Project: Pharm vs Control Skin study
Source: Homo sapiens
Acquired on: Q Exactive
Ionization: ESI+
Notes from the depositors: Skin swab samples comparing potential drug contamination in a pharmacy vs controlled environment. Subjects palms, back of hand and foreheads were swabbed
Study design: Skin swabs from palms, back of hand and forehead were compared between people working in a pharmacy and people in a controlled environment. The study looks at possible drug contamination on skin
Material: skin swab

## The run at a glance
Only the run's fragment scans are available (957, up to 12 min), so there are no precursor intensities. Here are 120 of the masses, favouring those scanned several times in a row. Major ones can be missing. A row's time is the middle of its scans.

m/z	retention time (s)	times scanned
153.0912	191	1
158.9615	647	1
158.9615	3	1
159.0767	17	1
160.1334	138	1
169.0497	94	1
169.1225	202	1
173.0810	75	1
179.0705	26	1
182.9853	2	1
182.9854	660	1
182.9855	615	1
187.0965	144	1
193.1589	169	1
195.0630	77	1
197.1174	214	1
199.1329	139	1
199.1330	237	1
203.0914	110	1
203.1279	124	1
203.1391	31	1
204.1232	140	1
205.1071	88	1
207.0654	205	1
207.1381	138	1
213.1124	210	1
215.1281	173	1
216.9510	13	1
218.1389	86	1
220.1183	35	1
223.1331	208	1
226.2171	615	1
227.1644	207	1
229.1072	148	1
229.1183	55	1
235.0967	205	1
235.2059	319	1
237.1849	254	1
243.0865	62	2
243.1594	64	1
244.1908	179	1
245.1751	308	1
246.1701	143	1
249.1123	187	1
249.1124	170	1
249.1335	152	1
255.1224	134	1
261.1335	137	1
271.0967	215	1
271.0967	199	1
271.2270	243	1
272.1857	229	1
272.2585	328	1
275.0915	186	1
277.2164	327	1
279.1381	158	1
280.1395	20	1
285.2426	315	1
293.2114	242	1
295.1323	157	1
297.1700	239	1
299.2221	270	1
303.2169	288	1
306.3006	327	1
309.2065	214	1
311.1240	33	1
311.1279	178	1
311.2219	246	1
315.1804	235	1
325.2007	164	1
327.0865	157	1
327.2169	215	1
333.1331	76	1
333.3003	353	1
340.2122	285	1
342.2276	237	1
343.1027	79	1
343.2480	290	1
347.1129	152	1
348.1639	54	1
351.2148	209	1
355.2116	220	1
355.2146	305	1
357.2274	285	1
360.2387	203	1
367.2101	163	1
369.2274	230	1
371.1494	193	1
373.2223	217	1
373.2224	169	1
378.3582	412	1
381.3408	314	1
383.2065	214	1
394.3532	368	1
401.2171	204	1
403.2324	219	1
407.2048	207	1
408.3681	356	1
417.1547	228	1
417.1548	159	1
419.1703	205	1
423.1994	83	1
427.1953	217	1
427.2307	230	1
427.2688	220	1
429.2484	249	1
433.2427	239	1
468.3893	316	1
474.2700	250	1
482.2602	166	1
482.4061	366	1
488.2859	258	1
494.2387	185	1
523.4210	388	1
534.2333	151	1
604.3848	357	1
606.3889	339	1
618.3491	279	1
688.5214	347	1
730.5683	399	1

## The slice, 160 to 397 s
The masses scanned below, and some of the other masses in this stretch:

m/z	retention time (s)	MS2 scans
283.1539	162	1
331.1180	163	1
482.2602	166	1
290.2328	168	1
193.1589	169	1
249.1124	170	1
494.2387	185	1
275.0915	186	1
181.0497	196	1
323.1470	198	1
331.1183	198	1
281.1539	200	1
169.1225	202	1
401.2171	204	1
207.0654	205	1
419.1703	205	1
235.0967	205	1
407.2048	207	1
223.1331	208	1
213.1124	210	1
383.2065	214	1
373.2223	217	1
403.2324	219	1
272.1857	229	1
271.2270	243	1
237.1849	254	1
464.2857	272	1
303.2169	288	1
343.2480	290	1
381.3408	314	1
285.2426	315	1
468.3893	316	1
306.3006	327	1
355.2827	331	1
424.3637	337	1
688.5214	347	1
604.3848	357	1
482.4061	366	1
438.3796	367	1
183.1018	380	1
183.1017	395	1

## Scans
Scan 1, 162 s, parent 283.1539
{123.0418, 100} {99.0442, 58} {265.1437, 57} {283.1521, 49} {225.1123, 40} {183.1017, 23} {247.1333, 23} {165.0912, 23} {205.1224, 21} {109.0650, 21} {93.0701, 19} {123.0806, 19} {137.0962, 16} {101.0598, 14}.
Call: The ion is C15H23O5+. This ion alone may not settle the call.
Fragment ions: 283.1521 C15H23O5+ (precursor); 265.1437 C15H21O4+ (loss of H2O); 247.1333 C15H19O3+ (loss of 2 H2O); 225.1123 C12H17O4+ (loss of C3H6O); 205.1224 C13H17O2+ (loss of C2H6O3); 183.1017 C10H15O3+; 165.0912 C10H13O2+; 137.0962 C9H13O+; 109.0650 C7H9O+; 101.0598 C5H9O2+; 99.0442 C5H7O2+; 93.0701 C7H9+

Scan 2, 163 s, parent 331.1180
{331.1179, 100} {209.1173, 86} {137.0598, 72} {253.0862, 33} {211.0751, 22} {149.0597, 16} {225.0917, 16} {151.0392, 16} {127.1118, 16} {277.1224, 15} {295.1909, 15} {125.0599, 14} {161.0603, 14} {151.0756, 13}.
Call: The ion is C18H19O6+.
Fragment ions: 331.1179 C18H19O6+ (precursor); 253.0862 C16H13O3+ (loss of C2H6O3); 225.0917 C15H13O2+; 211.0751 C14H11O2+; 161.0603 C10H9O2+; 151.0756 C9H11O2+; 151.0392 C8H7O3+; 149.0597 C9H9O2+; 137.0598 C8H9O2+; 125.0599 C7H9O2+
Structure candidates for C18H18O6 [M+H]+, most likely first: Ficusal, COc1cc(C2Oc3c(OC)cc(C=O)cc3C2CO)ccc1O, p=7%; COc1cc(O)cc(C2Oc3c(OC)cc(C=O)cc3C2CO)c1, p=3%; other, p=90%

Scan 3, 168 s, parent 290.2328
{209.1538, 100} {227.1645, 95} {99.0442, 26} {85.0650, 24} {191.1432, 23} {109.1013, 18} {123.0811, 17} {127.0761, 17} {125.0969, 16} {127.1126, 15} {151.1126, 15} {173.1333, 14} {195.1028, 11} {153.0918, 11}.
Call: Tentative composition C15H32NO4+.
Fragment ions: 227.1645 C13H23O3+; 209.1538 C13H21O2+; 191.1432 C13H19O+; 173.1333 C13H17+; 153.0918 C9H13O2+; 151.1126 C10H15O+; 127.1126 C8H15O+; 127.0761 C7H11O2+; 125.0969 C8H13O+; 109.1013 C8H13+; 99.0442 C5H7O2+; 85.0650 C5H9O+

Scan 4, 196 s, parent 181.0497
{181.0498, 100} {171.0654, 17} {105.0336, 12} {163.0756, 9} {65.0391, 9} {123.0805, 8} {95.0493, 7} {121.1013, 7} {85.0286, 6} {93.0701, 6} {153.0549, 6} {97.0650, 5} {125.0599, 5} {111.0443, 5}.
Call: The ion is C9H9O4+.
Fragment ions: 181.0498 C9H9O4+ (precursor); 153.0549 C8H9O3+ (loss of CO); 125.0599 C7H9O2+ (loss of C2O2); 111.0443 C6H7O2+ (loss of C3H2O2); 105.0336 C7H5O+ (loss of C2H4O3); 97.0650 C6H9O+ (loss of C3O3); 95.0493 C6H7O+ (loss of C3H2O3); 93.0701 C7H9+ (loss of C2O4); 85.0286 C4H5O2+ (loss of C5H4O2); 65.0391 C5H5+

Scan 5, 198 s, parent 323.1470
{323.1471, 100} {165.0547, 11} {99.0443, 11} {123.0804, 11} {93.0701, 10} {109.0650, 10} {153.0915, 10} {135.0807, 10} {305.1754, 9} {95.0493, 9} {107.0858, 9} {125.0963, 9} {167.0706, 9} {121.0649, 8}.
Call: Tentative composition C15H24NaO6+. This ion alone may not settle the call.
Fragment ions: 323.1471 C15H24NaO6+ (precursor); 167.0706 C9H11O3+; 165.0547 C9H9O3+; 153.0915 C9H13O2+; 135.0807 C9H11O+; 125.0963 C8H13O+; 121.0649 C8H9O+; 109.0650 C7H9O+; 107.0858 C8H11+; 99.0443 C5H7O2+; 95.0493 C6H7O+; 93.0701 C7H9+

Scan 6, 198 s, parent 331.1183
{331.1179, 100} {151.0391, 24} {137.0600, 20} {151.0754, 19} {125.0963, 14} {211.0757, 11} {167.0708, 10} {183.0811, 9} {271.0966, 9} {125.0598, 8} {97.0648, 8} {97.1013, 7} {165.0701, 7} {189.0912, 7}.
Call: Tentative composition C18H19O6+.
Fragment ions: 331.1179 C18H19O6+ (precursor); 271.0966 C16H15O4+ (loss of C2H4O2); 211.0757 C14H11O2+; 189.0912 C12H13O2+; 183.0811 C13H11O+; 167.0708 C9H11O3+; 165.0701 C13H9+; 151.0754 C9H11O2+; 151.0391 C8H7O3+; 137.0600 C8H9O2+; 125.0963 C8H13O+; 125.0598 C7H9O2+; 97.1013 C7H13+; 97.0648 C6H9O+

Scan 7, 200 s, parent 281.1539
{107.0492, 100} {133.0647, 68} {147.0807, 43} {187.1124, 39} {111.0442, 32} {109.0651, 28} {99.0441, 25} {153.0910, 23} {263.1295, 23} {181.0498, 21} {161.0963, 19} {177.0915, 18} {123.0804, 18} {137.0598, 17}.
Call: Tentative composition C19H21O2+.
Fragment ions: 187.1124 C13H15O+ (loss of C6H6O); 177.0915 C11H13O2+; 161.0963 C11H13O+; 153.0910 C9H13O2+; 147.0807 C10H11O+; 137.0598 C8H9O2+; 133.0647 C9H9O+; 111.0442 C6H7O2+; 109.0651 C7H9O+; 107.0492 C7H7O+; 99.0441 C5H7O2+

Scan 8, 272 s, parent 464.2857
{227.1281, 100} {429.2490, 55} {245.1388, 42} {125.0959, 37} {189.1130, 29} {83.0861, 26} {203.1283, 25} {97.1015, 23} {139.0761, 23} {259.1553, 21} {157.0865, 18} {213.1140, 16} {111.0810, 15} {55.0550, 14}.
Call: Tentative composition C22H42NO9+.
Fragment ions: 429.2490 C22H37O8+ (loss of H2O + NH3); 259.1553 C13H23O5+; 245.1388 C12H21O5+; 227.1281 C12H19O4+; 203.1283 C10H19O4+; 189.1130 C9H17O4+; 157.0865 C8H13O3+; 139.0761 C8H11O2+; 125.0959 C8H13O+; 111.0810 C7H11O+; 97.1015 C7H13+; 83.0861 C6H11+; 55.0550 C4H7+

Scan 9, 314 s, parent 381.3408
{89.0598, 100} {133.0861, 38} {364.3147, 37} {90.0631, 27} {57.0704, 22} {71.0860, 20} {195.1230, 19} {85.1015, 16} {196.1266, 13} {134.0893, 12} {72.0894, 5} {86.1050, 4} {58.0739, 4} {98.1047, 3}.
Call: Tentatively 3,6,9,12-Tetraoxatetracosan-1-ol, CCCCCCCCCCCCOCCOCCOCCOCCO or a related isomer (C20H42O5, [M+NH4]+). The selected precursor is its M+1 isotope peak.

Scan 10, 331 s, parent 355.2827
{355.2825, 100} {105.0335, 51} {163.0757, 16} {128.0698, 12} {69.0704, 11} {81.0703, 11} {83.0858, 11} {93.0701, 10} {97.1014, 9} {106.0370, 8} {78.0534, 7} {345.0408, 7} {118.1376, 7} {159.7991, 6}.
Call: The ion is C19H40NaO4+. This ion alone may not settle the call.

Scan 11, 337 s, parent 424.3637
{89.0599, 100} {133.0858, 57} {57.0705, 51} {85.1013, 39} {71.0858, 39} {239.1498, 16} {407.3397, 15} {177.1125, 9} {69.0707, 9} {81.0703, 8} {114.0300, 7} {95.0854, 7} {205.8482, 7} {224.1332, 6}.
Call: Tentatively Laureth-5, CCCCCCCCCCCCOCCOCCOCCOCCOCCO or a related isomer (C22H46O6, [M+NH4]+). Class: Organooxygen compounds.
Fragment ions: 239.1498 C10H23O6+; 95.0854 C7H11+; 85.1013 C6H13+; 81.0703 C6H9+; 71.0858 C5H11+; 69.0707 C5H9+; 57.0705 C4H9+

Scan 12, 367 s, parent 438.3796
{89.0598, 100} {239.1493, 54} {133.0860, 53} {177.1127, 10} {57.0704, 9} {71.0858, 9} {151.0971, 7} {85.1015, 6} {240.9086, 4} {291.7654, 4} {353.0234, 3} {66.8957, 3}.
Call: Ion C23H52NO6+, likely [M+NH4]+ of C23H48O6; structure open.
Fragment ions: 239.1493 C10H23O6+; 151.0971 C6H15O4+; 85.1015 C6H13+; 71.0858 C5H11+; 57.0704 C4H9+
Structure candidates for C23H48O6 [M+NH4]+, most likely first: 2-[2-[2-[2-(2-tridecoxyethoxy)ethoxy]ethoxy]ethoxy]ethanol, CCCCCCCCCCCCCOCCOCCOCCOCCOCCO, p=20%; CCCCCCCCCCCC(C)OCCOCCOCCOCCOCCO (in silico), p=11%; other, p=69%

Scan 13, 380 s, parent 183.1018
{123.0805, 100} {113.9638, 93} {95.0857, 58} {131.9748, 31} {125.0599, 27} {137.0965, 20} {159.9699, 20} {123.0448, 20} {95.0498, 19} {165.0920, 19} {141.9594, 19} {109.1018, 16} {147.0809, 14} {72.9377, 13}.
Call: Ion C10H15O3+, likely [M+H]+ of C10H14O3; structure open.
Fragment ions: 165.0920 C10H13O2+ (loss of H2O); 147.0809 C10H11O+ (loss of 2 H2O); 137.0965 C9H13O+ (loss of CH2O2); 125.0599 C7H9O2+ (loss of C3H6O); 123.0448 C7H7O2+ (loss of C3H8O); 109.1018 C8H13+ (loss of C2H2O3); 95.0857 C7H11+ (loss of C3H4O3); 95.0498 C6H7O+ (loss of C4H8O2)

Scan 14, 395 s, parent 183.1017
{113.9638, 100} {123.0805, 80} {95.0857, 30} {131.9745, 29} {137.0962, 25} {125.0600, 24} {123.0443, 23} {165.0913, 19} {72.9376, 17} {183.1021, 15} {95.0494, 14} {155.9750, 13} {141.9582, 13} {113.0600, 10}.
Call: Ion C10H15O3+, likely [M+H]+ of C10H14O3; structure open.
Fragment ions: 183.1021 C10H15O3+ (precursor); 165.0913 C10H13O2+ (loss of H2O); 137.0962 C9H13O+ (loss of CH2O2); 125.0600 C7H9O2+ (loss of C3H6O); 123.0443 C7H7O2+ (loss of C3H8O); 113.0600 C6H9O2+ (loss of C4H6O); 95.0857 C7H11+ (loss of C3H4O3); 95.0494 C6H7O+ (loss of C4H8O2)

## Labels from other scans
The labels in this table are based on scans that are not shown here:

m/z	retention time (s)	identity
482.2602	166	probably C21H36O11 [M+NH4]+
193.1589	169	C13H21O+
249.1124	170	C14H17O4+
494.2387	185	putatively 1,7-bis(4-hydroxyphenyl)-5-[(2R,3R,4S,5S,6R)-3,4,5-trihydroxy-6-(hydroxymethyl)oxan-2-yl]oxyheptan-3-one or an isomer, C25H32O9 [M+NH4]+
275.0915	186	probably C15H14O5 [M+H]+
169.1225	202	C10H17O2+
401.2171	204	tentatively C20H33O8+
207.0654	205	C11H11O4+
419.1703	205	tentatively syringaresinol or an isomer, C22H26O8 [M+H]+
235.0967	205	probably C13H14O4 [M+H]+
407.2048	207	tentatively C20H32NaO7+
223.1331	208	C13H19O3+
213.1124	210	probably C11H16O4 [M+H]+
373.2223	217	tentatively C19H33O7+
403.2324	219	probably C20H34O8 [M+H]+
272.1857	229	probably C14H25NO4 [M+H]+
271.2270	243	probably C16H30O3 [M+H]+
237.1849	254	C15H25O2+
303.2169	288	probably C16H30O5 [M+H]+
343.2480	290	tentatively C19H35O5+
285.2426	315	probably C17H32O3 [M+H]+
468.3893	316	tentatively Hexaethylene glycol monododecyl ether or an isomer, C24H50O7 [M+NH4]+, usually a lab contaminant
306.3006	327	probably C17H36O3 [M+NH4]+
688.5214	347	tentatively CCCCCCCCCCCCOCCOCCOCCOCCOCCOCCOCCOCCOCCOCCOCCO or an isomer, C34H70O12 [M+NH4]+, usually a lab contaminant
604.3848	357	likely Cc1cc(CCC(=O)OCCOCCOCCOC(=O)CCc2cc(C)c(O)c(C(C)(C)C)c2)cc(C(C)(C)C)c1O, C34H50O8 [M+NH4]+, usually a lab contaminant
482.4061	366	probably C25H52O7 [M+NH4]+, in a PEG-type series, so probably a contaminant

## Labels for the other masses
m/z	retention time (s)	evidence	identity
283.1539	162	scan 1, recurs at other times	probably C15H23O5+ (perhaps background, or a peak's tail)
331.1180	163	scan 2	C18H19O6+
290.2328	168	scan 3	tentatively C15H32NO4+
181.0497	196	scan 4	C9H9O4+
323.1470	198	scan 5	tentatively C15H24NaO6+
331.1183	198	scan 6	tentatively C18H19O6+
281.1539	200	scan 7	tentatively C19H21O2+
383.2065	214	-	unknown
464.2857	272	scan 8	tentatively C22H42NO9+
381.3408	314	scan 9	perhaps an isotope peak of C20H46NO5+
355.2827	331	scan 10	probably C19H40NaO4+
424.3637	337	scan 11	tentatively Laureth-5 or an isomer, C22H46O6 [M+NH4]+, usually a lab contaminant
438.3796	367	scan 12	probably C23H48O6 [M+NH4]+, in a PEG-type series, so probably a contaminant
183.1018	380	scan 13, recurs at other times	probably C10H14O3 [M+H]+ (perhaps background, or a peak's tail)
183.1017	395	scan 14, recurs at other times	probably C10H14O3 [M+H]+ (perhaps background, or a peak's tail)